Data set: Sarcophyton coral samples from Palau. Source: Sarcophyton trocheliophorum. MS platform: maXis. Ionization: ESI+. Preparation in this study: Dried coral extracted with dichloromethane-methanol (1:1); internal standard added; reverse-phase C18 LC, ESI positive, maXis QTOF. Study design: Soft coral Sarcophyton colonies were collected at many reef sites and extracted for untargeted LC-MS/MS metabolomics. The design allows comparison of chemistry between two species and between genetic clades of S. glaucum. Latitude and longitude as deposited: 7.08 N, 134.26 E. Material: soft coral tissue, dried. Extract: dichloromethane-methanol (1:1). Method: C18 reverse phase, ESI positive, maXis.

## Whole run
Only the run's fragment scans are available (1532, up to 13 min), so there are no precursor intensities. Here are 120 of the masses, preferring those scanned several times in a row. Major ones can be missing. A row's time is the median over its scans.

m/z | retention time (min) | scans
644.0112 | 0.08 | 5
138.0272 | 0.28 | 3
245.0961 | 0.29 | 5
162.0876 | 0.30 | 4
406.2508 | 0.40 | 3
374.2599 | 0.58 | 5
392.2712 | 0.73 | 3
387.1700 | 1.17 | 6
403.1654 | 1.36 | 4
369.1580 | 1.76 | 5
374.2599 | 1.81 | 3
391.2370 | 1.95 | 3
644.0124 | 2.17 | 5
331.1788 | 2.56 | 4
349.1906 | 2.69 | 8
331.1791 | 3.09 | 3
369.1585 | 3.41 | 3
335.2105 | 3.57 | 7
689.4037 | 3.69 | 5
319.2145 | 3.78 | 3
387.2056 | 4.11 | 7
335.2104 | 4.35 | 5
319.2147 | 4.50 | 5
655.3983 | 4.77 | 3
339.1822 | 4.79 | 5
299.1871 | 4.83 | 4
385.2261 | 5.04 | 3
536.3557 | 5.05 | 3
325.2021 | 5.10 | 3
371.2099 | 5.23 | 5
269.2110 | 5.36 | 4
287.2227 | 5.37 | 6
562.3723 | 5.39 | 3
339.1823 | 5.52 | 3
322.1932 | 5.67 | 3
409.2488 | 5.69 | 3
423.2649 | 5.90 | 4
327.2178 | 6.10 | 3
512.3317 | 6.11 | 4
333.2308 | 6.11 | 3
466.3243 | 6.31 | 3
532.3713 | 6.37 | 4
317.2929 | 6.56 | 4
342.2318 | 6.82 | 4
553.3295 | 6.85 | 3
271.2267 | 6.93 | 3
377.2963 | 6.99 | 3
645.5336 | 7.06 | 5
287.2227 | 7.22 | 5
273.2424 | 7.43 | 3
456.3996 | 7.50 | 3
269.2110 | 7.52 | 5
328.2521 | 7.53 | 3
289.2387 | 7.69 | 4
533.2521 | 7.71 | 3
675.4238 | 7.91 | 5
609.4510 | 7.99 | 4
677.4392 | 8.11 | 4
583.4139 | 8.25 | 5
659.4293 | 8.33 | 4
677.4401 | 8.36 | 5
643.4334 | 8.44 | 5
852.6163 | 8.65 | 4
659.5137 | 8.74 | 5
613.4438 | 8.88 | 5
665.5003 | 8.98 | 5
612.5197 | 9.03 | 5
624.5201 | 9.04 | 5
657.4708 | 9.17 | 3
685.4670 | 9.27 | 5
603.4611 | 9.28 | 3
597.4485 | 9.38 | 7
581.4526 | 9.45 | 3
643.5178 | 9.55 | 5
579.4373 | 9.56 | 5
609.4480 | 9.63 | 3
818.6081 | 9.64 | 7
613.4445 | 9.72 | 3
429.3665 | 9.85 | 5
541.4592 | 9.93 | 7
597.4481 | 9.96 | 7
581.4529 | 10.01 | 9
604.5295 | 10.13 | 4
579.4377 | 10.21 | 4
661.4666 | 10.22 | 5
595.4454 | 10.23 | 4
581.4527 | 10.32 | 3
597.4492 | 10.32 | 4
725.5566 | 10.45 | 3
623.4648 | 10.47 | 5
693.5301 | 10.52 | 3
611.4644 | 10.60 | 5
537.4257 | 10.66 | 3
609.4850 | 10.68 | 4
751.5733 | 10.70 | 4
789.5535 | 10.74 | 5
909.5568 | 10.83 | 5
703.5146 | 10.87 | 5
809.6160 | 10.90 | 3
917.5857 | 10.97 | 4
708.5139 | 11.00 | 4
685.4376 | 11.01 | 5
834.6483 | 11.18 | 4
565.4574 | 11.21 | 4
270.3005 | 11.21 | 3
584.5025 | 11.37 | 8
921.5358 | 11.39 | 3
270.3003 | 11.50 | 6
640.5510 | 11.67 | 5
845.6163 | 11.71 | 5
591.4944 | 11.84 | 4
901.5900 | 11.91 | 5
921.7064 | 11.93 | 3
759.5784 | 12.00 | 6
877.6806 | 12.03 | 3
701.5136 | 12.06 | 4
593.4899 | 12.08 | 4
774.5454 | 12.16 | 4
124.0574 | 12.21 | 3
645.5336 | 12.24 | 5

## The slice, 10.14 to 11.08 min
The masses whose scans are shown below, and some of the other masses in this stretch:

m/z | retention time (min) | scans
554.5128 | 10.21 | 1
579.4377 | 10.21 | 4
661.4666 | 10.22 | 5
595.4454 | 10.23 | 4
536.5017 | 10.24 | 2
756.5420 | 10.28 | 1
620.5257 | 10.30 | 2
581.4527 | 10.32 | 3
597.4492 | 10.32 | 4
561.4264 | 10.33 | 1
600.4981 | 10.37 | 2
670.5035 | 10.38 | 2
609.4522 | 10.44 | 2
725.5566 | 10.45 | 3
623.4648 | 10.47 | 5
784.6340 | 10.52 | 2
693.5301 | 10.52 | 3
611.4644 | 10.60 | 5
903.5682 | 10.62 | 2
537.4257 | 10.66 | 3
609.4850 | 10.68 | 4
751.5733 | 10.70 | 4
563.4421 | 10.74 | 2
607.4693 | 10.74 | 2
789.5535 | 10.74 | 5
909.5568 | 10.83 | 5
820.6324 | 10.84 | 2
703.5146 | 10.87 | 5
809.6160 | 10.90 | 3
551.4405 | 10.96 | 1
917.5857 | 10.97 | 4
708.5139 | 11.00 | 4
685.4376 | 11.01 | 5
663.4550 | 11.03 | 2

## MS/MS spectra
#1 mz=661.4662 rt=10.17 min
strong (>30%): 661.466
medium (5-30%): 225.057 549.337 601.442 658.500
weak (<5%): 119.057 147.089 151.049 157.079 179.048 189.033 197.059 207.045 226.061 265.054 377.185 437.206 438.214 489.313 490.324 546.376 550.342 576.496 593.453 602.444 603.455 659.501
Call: Tentative composition C37H66NaO8+.

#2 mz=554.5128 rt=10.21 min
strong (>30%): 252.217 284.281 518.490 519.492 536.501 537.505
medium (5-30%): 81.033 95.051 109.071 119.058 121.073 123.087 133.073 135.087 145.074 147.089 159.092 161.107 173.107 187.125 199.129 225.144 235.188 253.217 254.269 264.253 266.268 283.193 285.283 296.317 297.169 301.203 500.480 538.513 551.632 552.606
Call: Precursor loses H2O to 536.501, 2 H2O to 518.490. Low-mass fragments fit 161.107 C10H13N2+, 81.033 C5H5O+. No formula scored well. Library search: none.

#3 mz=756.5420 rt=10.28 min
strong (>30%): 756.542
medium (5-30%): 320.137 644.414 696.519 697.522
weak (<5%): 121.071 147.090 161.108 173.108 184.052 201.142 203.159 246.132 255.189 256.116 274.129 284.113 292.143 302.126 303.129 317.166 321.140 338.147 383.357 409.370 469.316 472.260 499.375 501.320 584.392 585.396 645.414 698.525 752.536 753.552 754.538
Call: Precursor loses C2H4O2 to 696.519. Low-mass fragments fit 161.108 C10H13N2+. No formula scored well. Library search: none.

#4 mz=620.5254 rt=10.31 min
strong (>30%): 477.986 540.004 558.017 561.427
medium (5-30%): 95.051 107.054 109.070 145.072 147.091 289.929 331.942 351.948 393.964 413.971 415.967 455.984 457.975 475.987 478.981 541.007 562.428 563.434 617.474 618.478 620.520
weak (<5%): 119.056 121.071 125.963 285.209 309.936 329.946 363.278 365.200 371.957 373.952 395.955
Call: Likely inorganic or metal-containing ion.

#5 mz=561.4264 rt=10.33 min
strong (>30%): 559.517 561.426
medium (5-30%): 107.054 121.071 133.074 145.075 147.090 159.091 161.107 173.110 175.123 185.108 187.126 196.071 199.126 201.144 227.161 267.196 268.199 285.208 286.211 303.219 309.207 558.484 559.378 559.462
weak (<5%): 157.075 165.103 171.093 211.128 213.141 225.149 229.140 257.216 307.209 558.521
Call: Low-mass fragments fit 165.103 C9H13N2O+, 161.107 C10H13N2+. No formula scored well. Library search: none.

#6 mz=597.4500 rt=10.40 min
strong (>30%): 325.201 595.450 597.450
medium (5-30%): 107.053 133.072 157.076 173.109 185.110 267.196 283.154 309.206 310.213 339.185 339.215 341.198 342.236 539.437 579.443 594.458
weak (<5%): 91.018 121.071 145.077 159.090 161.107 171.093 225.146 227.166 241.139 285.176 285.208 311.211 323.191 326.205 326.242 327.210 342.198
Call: Low-mass fragments fit 161.107 C10H13N2+, 157.076 C10H9N2+. No formula scored well. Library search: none.

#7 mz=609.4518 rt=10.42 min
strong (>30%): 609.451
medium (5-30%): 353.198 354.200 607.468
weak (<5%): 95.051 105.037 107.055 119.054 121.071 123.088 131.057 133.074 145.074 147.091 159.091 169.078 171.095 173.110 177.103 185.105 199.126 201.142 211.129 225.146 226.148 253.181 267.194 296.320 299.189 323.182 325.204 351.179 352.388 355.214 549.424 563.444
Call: Precursor loses CH2O2 to 563.444. No formula scored well. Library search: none.

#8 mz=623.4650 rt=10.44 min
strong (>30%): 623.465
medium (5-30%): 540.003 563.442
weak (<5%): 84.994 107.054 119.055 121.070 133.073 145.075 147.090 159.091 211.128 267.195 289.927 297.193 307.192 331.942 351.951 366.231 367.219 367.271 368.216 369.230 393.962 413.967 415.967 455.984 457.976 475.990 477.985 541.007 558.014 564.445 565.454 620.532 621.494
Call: Precursor loses C2H4O2 to 563.442. No formula scored well. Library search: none.

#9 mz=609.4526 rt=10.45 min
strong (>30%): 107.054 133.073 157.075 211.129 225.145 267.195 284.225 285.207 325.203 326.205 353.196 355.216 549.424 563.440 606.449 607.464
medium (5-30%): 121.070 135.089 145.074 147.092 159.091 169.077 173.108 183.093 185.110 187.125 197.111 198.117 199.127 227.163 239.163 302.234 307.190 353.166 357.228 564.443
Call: No formula scored well. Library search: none.

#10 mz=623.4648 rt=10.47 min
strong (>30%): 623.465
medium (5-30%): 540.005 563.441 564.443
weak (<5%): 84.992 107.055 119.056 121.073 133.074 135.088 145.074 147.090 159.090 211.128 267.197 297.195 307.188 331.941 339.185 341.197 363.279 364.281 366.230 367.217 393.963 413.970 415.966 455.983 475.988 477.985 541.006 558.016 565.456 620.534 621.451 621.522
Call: Precursor loses C2H4O2 to 563.441. No formula scored well. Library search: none.

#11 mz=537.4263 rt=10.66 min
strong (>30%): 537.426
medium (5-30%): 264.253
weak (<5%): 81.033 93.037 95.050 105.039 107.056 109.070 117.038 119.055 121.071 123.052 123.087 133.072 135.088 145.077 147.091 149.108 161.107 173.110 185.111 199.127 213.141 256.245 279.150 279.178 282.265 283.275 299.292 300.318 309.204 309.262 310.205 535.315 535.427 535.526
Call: Low-mass fragments fit 161.107 C10H13N2+, 149.108 C9H13N2+, 95.050 C6H7O+, 81.033 C5H5O+. No formula scored well. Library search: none.

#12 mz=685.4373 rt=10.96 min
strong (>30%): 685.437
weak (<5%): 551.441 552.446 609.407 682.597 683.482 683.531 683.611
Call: The ion is C42H63NaO4P+. This ion alone may not settle the call.

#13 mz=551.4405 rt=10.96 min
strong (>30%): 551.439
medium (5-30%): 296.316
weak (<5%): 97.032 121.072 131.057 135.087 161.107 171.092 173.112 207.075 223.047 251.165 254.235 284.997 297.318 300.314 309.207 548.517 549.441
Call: Low-mass fragments fit 161.107 C10H13N2+. No formula scored well. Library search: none.

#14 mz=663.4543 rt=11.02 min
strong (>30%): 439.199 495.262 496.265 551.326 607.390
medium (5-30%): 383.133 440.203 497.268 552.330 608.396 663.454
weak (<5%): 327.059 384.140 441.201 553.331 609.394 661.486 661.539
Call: The ion is C42H64O4P+. This scan alone may not settle the call.

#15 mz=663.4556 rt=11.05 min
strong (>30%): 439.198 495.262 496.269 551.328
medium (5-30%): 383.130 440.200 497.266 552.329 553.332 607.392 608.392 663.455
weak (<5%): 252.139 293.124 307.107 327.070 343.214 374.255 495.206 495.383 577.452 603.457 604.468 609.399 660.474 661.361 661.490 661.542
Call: The ion is C42H64O4P+. This scan alone may not settle the call.

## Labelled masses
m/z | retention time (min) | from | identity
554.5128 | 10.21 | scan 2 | not assigned
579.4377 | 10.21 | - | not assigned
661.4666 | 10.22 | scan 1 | tentatively C37H66NaO8+
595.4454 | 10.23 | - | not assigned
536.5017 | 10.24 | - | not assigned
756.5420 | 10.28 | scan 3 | not assigned
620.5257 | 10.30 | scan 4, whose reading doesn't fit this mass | not assigned
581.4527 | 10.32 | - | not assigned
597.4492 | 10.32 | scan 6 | not assigned
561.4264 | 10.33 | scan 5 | not assigned
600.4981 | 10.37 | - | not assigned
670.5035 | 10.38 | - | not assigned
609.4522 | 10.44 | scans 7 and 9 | not assigned
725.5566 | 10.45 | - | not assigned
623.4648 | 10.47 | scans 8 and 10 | not assigned
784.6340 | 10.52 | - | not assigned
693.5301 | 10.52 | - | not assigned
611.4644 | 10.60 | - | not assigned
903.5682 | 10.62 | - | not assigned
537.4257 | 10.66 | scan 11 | not assigned
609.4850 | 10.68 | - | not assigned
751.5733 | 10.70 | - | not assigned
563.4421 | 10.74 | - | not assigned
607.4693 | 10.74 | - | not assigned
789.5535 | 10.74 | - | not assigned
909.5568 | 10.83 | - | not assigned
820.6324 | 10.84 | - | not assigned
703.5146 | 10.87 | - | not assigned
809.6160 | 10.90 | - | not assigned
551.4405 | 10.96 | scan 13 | not assigned
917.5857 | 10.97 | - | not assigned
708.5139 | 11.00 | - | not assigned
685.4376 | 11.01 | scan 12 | probably C42H63NaO4P+
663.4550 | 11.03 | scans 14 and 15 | probably C42H64O4P+